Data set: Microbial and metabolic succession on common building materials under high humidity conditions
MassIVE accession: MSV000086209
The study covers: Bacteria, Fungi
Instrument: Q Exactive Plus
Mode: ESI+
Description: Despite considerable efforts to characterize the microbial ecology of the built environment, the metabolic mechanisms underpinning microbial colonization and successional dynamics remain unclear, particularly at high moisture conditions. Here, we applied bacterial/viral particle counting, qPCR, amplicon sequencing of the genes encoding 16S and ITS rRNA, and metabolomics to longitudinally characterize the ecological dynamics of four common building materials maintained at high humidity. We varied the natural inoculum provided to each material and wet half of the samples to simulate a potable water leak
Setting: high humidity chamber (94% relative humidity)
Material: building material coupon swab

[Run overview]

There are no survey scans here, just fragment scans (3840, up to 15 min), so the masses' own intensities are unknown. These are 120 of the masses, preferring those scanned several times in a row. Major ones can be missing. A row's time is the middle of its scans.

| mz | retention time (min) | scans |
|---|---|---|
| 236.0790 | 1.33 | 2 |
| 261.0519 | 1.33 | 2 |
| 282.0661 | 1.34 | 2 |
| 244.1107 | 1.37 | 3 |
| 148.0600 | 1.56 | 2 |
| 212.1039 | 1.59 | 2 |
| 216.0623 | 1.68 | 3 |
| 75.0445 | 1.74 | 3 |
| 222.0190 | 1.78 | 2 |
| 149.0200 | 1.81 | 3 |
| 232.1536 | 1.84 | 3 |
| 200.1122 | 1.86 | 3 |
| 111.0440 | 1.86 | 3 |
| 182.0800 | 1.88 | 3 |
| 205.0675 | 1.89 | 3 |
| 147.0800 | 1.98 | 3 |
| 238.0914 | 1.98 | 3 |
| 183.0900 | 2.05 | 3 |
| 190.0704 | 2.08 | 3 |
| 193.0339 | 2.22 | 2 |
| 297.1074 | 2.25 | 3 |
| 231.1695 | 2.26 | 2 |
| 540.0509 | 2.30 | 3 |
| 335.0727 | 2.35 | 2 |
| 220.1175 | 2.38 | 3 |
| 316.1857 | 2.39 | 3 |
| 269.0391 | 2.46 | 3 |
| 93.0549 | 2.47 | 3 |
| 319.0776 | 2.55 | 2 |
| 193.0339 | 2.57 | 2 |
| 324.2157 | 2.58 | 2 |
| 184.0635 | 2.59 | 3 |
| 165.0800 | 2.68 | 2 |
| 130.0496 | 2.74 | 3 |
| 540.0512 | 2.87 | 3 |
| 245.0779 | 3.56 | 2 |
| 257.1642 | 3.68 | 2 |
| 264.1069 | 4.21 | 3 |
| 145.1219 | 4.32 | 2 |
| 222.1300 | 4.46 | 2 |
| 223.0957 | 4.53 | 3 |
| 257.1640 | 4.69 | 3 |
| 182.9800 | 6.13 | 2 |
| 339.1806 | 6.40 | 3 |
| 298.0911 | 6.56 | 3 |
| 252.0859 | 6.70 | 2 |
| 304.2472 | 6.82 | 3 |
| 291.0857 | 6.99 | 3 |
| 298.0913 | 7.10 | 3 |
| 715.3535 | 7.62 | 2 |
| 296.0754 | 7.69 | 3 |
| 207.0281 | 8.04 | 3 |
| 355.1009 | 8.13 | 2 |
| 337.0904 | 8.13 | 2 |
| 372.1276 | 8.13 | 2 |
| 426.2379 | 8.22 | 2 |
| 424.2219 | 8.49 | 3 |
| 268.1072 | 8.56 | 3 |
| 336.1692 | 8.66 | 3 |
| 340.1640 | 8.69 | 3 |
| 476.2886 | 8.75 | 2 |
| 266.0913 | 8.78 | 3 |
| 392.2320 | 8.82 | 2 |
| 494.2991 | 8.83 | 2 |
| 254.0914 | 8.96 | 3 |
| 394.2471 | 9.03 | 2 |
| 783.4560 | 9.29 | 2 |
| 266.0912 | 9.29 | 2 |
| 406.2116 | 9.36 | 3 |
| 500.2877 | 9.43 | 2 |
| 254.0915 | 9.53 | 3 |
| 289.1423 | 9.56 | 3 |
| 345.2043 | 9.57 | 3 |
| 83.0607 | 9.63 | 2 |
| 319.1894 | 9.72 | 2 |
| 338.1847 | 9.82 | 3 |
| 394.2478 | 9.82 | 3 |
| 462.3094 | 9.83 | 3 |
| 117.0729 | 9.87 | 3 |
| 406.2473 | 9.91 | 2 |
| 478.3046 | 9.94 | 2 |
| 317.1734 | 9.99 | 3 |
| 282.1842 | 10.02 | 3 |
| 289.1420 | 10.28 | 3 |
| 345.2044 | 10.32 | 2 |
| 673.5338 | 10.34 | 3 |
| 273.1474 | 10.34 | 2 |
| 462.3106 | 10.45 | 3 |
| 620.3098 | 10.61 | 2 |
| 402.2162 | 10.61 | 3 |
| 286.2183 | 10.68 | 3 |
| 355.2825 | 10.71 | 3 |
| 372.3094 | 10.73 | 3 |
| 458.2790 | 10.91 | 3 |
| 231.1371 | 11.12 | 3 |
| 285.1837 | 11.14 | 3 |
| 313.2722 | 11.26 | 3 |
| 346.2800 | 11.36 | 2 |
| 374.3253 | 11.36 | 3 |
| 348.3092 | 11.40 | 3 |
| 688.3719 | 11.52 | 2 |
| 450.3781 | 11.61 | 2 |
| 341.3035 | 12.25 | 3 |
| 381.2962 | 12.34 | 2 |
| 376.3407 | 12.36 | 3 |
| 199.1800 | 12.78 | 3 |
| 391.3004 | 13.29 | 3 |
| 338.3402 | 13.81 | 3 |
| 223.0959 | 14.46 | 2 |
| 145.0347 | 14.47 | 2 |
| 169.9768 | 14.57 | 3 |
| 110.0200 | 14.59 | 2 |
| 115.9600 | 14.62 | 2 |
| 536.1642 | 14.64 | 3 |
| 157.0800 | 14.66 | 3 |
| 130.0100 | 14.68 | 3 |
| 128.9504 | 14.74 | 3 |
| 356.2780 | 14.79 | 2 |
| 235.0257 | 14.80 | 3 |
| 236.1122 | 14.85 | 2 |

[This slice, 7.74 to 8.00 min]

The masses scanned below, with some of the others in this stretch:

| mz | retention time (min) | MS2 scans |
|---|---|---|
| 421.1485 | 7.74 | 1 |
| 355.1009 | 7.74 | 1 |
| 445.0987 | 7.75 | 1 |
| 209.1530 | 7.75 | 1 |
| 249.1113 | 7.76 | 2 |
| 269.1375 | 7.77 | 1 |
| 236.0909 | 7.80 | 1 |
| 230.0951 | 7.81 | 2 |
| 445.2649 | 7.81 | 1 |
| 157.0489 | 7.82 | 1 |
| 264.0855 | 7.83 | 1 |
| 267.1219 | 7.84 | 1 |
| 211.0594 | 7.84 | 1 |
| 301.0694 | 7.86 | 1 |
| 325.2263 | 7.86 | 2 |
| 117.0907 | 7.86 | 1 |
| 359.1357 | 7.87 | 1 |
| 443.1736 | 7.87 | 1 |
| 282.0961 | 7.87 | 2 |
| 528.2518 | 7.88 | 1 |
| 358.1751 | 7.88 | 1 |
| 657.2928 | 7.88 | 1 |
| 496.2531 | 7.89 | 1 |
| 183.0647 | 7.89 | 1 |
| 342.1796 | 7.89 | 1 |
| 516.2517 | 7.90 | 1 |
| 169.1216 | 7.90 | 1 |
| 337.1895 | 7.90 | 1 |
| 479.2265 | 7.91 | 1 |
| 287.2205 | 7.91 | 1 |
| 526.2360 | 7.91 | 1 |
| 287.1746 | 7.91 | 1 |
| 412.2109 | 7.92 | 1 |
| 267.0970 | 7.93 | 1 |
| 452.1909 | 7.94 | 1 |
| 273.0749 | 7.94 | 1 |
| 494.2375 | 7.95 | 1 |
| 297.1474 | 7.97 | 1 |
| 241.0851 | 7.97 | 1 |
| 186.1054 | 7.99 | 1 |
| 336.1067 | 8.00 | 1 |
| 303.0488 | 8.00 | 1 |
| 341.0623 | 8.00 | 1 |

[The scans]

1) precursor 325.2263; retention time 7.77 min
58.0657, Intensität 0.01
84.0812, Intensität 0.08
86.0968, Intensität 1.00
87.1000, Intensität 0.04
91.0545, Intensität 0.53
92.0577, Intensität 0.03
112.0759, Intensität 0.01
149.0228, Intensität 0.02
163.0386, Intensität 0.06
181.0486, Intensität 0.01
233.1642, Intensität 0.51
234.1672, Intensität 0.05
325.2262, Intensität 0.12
[M]+, C21H29N2O, CC[N+](CC)(CC(=O)Nc1c(C)cccc1C)Cc1ccccc1, Denatonium [level 2] Stereochemistry is not determined.
Peaks:
- 325.2262 C21H29N2O+ (precursor)
- 233.1642 C14H21N2O+ (C7H8 lost)
- 112.0759 C6H10NO+
- 91.0545 C7H7+ benzyl/tropylium
- 86.0968 C5H12N+
- 84.0812 C5H10N+
- 58.0657 C3H8N+

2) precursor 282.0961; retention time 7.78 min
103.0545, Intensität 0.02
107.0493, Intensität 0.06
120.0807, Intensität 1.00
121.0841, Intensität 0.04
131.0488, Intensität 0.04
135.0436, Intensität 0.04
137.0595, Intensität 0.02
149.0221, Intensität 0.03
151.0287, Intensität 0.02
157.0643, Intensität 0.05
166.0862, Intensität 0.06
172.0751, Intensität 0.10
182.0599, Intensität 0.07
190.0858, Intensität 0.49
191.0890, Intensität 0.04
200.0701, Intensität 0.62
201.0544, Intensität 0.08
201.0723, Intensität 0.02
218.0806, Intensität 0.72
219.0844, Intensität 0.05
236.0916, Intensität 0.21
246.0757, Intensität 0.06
Ion C13H16NO6+, likely [M+H]+ of C13H15NO6; structure open.
Structure candidates for C13H15NO6 [M+H]+, most likely first:
- O=C(O)CC(O)C(=O)NC(Cc1ccccc1)C(=O)O (in silico) (0.15)
- O=C(CC(O)C(=O)O)NC(Cc1ccccc1)C(=O)O (in silico) (0.07)
- something else (0.78)
Peaks:
- 246.0757 C13H12NO4+ (2 H2O lost)
- 236.0916 C12H14NO4+ (CH2O2 lost)
- 218.0806 C12H12NO3+ (CH2O2 + H2O lost)
- 201.0544 C12H9O3+
- 200.0701 C12H10NO2+
- 190.0858 C11H12NO2+ (C2H4O4 lost)
- 182.0599 C12H8NO+
- 172.0751 C11H10NO+
- 166.0862 C9H12NO2+
- 157.0643 C11H9O+
- 131.0488 C9H7O+
- 120.0807 C8H10N+
- 107.0493 C7H7O+

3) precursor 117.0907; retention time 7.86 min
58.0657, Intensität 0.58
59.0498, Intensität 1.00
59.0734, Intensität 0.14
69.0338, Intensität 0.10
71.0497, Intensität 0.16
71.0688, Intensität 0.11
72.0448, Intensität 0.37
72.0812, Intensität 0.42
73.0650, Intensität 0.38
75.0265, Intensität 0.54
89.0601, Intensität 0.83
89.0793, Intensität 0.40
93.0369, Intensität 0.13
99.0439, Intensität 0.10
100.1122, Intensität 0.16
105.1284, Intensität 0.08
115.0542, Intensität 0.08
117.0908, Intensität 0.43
Tentative composition C6H13O2+.

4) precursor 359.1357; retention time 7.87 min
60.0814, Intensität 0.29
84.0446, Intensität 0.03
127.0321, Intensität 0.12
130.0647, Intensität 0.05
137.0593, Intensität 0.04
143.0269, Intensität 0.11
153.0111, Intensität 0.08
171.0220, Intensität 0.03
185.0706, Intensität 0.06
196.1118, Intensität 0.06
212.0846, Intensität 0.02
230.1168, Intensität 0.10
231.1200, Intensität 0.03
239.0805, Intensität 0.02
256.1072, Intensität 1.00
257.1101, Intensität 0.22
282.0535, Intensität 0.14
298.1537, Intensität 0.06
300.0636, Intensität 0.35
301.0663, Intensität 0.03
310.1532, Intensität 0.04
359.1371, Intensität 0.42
Precursor loses C3H9N to 300.0636. Small ions: 60.0814 C3H10N+.

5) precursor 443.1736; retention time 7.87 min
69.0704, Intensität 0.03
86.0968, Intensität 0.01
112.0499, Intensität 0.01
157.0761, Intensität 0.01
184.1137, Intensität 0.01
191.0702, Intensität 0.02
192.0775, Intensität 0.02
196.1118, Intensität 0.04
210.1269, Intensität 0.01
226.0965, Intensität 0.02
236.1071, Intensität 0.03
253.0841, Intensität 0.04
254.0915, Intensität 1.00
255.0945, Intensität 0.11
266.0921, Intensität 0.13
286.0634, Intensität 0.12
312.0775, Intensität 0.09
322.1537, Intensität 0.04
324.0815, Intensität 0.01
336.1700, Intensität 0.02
Ion C22H27N4O4S+, likely [M+H]+ of C22H26N4O4S; structure open.
Structure candidates for C22H26N4O4S [M+H]+, most likely first:
- C=CC(C)(C)c1[nH]c2ccccc2c1C(SCC(N)C(=O)O)C1NC(=O)C(=C)NC1=O (in silico) (0.11)
- something else (0.89)
Peaks:
- 286.0634 C14H12N3O2S+
- 266.0921 C15H12N3O2+
- 254.0915 C14H12N3O2+

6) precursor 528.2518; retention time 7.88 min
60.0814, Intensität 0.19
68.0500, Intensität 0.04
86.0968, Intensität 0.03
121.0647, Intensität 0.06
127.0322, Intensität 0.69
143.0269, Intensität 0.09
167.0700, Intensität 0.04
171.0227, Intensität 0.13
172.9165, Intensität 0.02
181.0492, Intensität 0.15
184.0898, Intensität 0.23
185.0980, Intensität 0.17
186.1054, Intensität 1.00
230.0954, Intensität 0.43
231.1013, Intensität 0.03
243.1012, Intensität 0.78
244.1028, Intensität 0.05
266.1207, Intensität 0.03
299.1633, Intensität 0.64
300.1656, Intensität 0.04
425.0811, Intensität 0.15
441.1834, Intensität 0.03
Small ions: 121.0647 C8H9O+, 60.0814 C3H10N+.

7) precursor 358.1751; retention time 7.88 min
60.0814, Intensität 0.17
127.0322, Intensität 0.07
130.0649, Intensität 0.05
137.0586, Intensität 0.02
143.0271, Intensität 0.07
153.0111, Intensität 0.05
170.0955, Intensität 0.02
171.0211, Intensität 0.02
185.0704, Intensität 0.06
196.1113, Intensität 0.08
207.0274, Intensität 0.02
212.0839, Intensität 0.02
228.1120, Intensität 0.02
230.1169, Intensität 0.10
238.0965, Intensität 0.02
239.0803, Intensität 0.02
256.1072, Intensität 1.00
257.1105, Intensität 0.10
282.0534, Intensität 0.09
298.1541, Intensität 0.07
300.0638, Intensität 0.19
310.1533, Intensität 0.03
Ion C19H24N3O4+, likely [M+H]+ of C19H23N3O4; structure open.
Peaks:
- 298.1541 C17H20N3O2+ (C2H4O2 lost)
- 256.1072 C14H14N3O2+
- 230.1169 C14H16NO2+
- 196.1113 C14H14N+
- 185.0704 C11H9N2O+
- 130.0649 C9H8N+
- 60.0814 C3H10N+

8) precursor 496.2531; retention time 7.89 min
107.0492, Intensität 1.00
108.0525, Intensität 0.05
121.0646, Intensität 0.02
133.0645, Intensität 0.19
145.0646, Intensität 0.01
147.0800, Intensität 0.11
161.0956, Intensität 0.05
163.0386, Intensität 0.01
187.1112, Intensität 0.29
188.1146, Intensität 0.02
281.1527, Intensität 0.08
[M+NH4]+ of C25H34O9; a weak lead is OCC1OC(OC(CCc2ccc(O)cc2)CC(O)CCc2ccc(O)cc2)C(O)C(O)C1O or something close to it.
Peaks:
- 187.1112 C13H15O+
- 161.0956 C11H13O+
- 147.0800 C10H11O+
- 133.0645 C9H9O+
- 107.0492 C7H7O+

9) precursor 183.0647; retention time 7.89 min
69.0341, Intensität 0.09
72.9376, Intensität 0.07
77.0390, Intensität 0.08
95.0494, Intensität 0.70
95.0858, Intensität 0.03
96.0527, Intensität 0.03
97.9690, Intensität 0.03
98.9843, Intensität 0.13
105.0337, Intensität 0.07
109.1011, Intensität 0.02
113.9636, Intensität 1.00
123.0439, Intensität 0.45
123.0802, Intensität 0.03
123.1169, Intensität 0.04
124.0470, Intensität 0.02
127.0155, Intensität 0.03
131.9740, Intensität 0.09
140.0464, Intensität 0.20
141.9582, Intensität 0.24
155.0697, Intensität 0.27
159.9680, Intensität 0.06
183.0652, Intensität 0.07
Ion C9H11O4+, likely [M+H]+ of C9H10O4; structure open.
Structure candidates for C9H10O4 [M+H]+, most likely first:
- Syringaldehyde, COc1cc(C=O)cc(OC)c1O (0.38)
- something else (0.62)
Peaks:
- 183.0652 C9H11O4+ (precursor)
- 155.0697 C8H11O3+ (CO lost)
- 140.0464 C7H8O3+•
- 123.0439 C7H7O2+ (C2H4O2 lost)
- 105.0337 C7H5O+ (C2H6O3 lost)
- 95.0494 C6H7O+ (C3H4O3 lost)
- 77.0390 C6H5+
- 69.0341 C4H5O+

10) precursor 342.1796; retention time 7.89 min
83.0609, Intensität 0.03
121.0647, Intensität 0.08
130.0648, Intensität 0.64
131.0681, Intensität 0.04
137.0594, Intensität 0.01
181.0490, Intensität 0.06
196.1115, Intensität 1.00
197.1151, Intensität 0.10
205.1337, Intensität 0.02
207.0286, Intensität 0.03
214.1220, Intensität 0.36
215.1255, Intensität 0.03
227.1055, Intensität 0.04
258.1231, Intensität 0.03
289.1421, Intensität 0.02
Formula candidates: C19H24N3O3+, score 0.86. Top candidate: [M+H]+ of C19H23N3O3. Assuming C19H24N3O3+: assigned product ions: 214.1220 C14H16NO+, 196.1115 C14H14N+, 130.0648 C9H8N+, 121.0647 C8H9O+.

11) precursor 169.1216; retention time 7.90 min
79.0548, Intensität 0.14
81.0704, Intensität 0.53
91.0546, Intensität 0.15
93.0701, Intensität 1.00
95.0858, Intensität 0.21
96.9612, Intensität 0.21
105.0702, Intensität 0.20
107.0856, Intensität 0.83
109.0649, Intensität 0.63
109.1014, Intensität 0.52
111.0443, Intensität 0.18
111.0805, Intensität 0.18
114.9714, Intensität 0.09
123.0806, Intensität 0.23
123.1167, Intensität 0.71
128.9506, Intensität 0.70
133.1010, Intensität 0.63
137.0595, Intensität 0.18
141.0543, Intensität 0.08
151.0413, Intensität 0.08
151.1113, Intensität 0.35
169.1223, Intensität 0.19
Ion formula C10H17O2+; adduct and structure open.
Peaks:
- 169.1223 C10H17O2+ (precursor)
- 151.1113 C10H15O+ (H2O lost)
- 133.1010 C10H13+ (2 H2O lost)
- 123.1167 C9H15+ (CH2O2 lost)
- 123.0806 C8H11O+ (C2H6O lost)
- 111.0805 C7H11O+ (C3H6O lost)
- 111.0443 C6H7O2+ (C4H10 lost)
- 109.1014 C8H13+ (C2H4O2 lost)
- 109.0649 C7H9O+ (C3H8O lost)
- 107.0856 C8H11+ (C2H6O2 lost)
- 105.0702 C8H9+
- 95.0858 C7H11+ (C3H6O2 lost)
- 93.0701 C7H9+ (C3H8O2 lost)
- 91.0546 C7H7+
- 81.0704 C6H9+ (C4H8O2 lost)
- 79.0548 C6H7+ (C4H10O2 lost)

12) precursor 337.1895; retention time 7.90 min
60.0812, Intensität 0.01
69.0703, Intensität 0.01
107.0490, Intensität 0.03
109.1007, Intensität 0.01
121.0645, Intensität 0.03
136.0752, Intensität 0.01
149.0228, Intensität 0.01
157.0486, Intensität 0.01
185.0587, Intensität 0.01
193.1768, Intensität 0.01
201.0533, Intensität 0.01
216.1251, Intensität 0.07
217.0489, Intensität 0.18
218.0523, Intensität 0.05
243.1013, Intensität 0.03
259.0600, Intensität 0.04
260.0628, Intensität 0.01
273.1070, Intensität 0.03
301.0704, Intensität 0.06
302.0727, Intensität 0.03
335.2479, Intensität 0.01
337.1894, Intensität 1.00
Small ions: 107.0490 C7H7O+, 60.0812 C3H10N+.

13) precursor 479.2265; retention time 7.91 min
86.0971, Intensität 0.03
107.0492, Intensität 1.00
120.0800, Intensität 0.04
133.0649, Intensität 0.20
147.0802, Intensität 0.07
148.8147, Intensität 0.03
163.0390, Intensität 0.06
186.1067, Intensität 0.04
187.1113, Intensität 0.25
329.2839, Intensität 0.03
Comes out with scan 8, and together they fit one molecule, C25H34O9, as [M+NH4]+ there and [M+H]+ here. [M+H]+ of C25H34O9; a weak lead is OCC1OC(OC(CCc2ccc(O)cc2)CC(O)CCc2ccc(O)cc2)C(O)C(O)C1O or something close to it.
Peaks:
- 187.1113 C13H15O+
- 163.0390 C9H7O3+
- 147.0802 C10H11O+
- 133.0649 C9H9O+
- 107.0492 C7H7O+

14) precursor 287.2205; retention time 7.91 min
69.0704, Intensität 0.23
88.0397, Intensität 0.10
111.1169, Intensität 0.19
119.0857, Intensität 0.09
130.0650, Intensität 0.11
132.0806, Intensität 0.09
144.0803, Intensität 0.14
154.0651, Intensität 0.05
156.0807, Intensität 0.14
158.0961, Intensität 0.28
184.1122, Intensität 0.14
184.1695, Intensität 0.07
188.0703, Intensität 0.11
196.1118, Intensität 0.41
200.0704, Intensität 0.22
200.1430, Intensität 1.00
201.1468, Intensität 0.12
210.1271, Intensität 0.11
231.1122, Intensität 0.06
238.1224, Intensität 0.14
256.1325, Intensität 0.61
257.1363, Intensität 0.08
Ion C16H31O4+, likely [M+H]+ of C16H30O4; structure open. Much of the strong signal is not assigned to this ion.

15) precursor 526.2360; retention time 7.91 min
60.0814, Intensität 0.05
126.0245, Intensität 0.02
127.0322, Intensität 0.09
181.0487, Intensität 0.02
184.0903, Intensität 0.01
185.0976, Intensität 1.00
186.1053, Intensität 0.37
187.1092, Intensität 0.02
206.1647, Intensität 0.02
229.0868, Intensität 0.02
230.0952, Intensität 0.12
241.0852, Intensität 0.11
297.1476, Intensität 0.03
Formula candidates: C28H36N3O5S+, score 0.16. Small ions: 60.0814 C3H10N+.

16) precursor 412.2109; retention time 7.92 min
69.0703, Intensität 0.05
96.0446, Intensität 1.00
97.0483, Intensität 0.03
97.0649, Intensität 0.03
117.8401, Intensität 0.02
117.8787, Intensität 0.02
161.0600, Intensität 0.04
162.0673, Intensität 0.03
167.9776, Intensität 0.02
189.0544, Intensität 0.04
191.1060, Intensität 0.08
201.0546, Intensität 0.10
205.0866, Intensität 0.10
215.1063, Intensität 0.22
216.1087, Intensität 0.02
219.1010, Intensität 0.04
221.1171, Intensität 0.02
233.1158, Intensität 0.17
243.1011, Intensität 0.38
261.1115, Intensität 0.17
Tentative composition C24H30NO5+.
Peaks:
- 261.1115 C15H17O4+
- 243.1011 C15H15O3+
- 219.1010 C13H15O3+
- 215.1063 C14H15O2+
- 205.0866 C12H13O3+
- 201.0546 C12H9O3+
- 191.1060 C12H15O2+
- 189.0544 C11H9O3+
- 96.0446 C5H6NO+
- 69.0703 C5H9+

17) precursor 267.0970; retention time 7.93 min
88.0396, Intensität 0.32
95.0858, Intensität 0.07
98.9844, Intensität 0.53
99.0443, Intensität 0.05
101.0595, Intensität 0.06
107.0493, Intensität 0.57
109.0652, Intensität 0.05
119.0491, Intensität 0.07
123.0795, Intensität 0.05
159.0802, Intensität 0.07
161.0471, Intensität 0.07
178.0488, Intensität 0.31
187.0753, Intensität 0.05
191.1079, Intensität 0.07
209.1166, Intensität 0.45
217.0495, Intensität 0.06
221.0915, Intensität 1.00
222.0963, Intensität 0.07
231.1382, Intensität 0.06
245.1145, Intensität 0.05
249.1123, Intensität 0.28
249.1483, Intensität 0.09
Ion C12H15N2O5+, likely [M+H]+ of C12H14N2O5; structure open.
Peaks:
- 221.0915 C11H13N2O3+ (CH2O2 lost)
- 159.0802 C11H11O+
- 123.0795 C8H11O+
- 119.0491 C8H7O+
- 109.0652 C7H9O+
- 107.0493 C7H7O+
- 101.0595 C5H9O2+
- 99.0443 C5H7O2+
- 95.0858 C7H11+
- 88.0396 C3H6NO2+

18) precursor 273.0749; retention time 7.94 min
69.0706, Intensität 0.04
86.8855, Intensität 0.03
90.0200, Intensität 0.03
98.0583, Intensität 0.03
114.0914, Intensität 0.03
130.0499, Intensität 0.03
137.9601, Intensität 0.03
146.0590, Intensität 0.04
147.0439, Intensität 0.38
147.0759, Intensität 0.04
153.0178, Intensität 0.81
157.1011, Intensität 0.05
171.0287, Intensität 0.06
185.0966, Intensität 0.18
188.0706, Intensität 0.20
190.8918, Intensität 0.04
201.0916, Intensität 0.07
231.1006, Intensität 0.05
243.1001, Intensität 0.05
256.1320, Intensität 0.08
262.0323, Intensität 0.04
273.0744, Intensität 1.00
Ion C15H13O5+, likely [M+H]+ of C15H12O5; structure open.
Structure candidates for C15H12O5 [M+H]+, most likely first:
- Naringenin chalcone, O=C(C=Cc1ccc(O)cc1)c1c(O)cc(O)cc1O (0.20)
- naringenin, O=C1CC(c2ccc(O)cc2)Oc2cc(O)cc(O)c21 (0.05)
- something else (0.75)
Peaks:
- 273.0744 C15H13O5+ (precursor)
- 201.0916 C13H13O2+ (C2O3 lost)
- 185.0966 C13H13O+ (C2O4 lost)
- 171.0287 C7H7O5+
- 157.1011 C12H13+
- 153.0178 C7H5O4+
- 147.0439 C9H7O2+

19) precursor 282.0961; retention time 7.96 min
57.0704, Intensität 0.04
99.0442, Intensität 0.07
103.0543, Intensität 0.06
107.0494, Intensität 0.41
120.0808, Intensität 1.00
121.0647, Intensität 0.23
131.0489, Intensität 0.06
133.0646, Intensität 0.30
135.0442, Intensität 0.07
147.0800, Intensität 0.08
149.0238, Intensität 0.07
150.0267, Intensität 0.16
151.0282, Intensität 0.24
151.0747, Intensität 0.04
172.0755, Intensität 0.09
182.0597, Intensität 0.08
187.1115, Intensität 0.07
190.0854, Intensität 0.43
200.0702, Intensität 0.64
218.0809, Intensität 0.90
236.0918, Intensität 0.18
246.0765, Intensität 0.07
Ion C13H16NO6+, likely [M+H]+ of C13H15NO6; structure open.
Structure candidates for C13H15NO6 [M+H]+, most likely first:
- O=C(O)CC(O)C(=O)NC(Cc1ccccc1)C(=O)O (in silico) (0.15)
- O=C(CC(O)C(=O)O)NC(Cc1ccccc1)C(=O)O (in silico) (0.07)
- something else (0.78)
Peaks:
- 246.0765 C13H12NO4+ (2 H2O lost)
- 236.0918 C12H14NO4+ (CH2O2 lost)
- 218.0809 C12H12NO3+ (CH2O2 + H2O lost)
- 200.0702 C12H10NO2+
- 190.0854 C11H12NO2+ (C2H4O4 lost)
- 182.0597 C12H8NO+
- 172.0755 C11H10NO+
- 151.0747 C9H11O2+
- 149.0238 C8H5O3+
- 147.0800 C10H11O+
- 135.0442 C8H7O2+
- 133.0646 C9H9O+
- 131.0489 C9H7O+
- 121.0647 C8H9O+
- 120.0808 C8H10N+
- 107.0494 C7H7O+
- 103.0543 C8H7+
- 99.0442 C5H7O2+
- 57.0704 C4H9+

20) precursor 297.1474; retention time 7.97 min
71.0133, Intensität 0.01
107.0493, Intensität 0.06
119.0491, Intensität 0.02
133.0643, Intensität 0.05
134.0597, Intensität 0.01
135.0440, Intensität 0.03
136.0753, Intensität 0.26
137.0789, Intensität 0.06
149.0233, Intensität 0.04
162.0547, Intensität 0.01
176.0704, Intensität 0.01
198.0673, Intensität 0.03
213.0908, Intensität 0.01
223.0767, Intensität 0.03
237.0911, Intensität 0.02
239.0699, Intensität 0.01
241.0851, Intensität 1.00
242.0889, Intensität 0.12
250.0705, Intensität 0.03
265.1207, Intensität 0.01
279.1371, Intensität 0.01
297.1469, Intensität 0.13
Ion C19H21O3+, likely [M+H]+ of C19H20O3; structure open.
Peaks:
- 297.1469 C19H21O3+ (precursor)
- 241.0851 C15H13O3+ (C4H8 lost)
- 133.0643 C9H9O+
- 107.0493 C7H7O+

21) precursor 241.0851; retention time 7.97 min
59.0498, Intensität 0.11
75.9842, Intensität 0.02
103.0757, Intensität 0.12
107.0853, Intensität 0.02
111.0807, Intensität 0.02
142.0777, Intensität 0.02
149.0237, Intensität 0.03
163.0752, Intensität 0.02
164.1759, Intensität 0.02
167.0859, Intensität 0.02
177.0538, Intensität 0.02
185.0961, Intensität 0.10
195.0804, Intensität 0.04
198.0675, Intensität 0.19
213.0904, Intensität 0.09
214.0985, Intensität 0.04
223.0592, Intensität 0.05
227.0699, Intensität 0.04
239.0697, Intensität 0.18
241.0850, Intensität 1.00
Ion formula C15H13O3+; adduct and structure open.
Peaks:
- 241.0850 C15H13O3+ (precursor)
- 227.0699 C14H11O3+ (CH2 lost)
- 213.0904 C14H13O2+ (CO lost)
- 198.0675 C13H10O2+•
- 195.0804 C14H11O+ (CH2O2 lost)
- 185.0961 C13H13O+ (C2O2 lost)
- 177.0538 C10H9O3+ (C5H4 lost)
- 167.0859 C13H11+ (C2H2O3 lost)
- 149.0237 C8H5O3+ (C7H8 lost)
- 142.0777 C11H10+•
- 59.0498 C3H7O+

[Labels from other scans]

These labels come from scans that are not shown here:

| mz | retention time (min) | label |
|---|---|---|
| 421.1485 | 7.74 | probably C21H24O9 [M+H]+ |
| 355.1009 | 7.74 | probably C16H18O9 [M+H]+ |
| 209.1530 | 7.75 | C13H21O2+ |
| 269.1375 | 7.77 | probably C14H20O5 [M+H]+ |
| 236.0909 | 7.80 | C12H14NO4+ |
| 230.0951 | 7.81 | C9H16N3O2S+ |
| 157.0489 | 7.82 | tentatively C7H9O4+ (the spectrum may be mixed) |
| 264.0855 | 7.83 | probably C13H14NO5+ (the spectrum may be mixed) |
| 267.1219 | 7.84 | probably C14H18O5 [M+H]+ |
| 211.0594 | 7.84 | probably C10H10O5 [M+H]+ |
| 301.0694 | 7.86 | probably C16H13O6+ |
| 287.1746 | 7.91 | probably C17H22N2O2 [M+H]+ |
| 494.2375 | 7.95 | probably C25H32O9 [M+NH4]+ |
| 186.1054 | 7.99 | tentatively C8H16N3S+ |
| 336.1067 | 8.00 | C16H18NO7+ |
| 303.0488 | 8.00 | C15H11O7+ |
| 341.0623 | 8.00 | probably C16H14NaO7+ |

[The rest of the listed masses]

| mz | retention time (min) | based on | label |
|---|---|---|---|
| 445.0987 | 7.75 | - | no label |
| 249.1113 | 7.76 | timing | probably [M+H-H2O]+ of the molecule that gives 267.1219 (C14H18O5) |
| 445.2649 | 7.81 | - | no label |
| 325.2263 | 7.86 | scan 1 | putatively Denatonium, C21H29N2O [M]+, usually a lab contaminant |
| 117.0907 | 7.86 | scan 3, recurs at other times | tentatively C6H13O2+ (perhaps background, or a peak's tail) |
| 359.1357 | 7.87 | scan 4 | no label |
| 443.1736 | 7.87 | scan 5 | probably C22H26N4O4S [M+H]+ |
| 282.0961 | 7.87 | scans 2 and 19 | probably C13H15NO6 [M+H]+ |
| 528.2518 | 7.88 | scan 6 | no label |
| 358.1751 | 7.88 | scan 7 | probably C19H23N3O4 [M+H]+ |
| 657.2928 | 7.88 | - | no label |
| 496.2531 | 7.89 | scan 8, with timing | probably [M+NH4]+ of the molecule that gives 479.2265 (C25H34O9) |
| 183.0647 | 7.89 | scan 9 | probably C9H10O4 [M+H]+ |
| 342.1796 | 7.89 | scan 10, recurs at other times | no label (perhaps background, or a peak's tail) |
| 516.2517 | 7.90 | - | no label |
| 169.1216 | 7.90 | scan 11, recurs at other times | C10H17O2+ (perhaps background, or a peak's tail) |
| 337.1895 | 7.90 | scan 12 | no label |
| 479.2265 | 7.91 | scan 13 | tentatively OCC1OC(OC(CCc2ccc(O)cc2)CC(O)CCc2ccc(O)cc2)C(O)C(O)C1O or an isomer, C25H34O9 [M+H]+ |
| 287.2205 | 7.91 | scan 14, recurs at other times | probably C16H30O4 [M+H]+ (the spectrum may be mixed) (perhaps background, or a peak's tail) |
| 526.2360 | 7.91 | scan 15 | no label |
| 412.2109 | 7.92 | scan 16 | tentatively C24H30NO5+ |
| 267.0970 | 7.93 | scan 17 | probably C12H14N2O5 [M+H]+ |
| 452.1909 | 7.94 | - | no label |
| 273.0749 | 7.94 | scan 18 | probably C15H12O5 [M+H]+ |
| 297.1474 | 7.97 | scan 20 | probably C19H20O3 [M+H]+ |
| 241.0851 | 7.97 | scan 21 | C15H13O3+ |

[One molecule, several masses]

- At 7.84 min, 2 masses probably come from one molecule, C14H18O5: 267.1219 [M+H]+ and 249.1113 [M+H-H2O]+.
- At 7.91 min, 2 masses probably come from one molecule, tentatively OCC1OC(OC(CCc2ccc(O)cc2)CC(O)CCc2ccc(O)cc2)C(O)C(O)C1O or an isomer (C25H34O9): 479.2265 [M+H]+ and 496.2531 [M+NH4]+.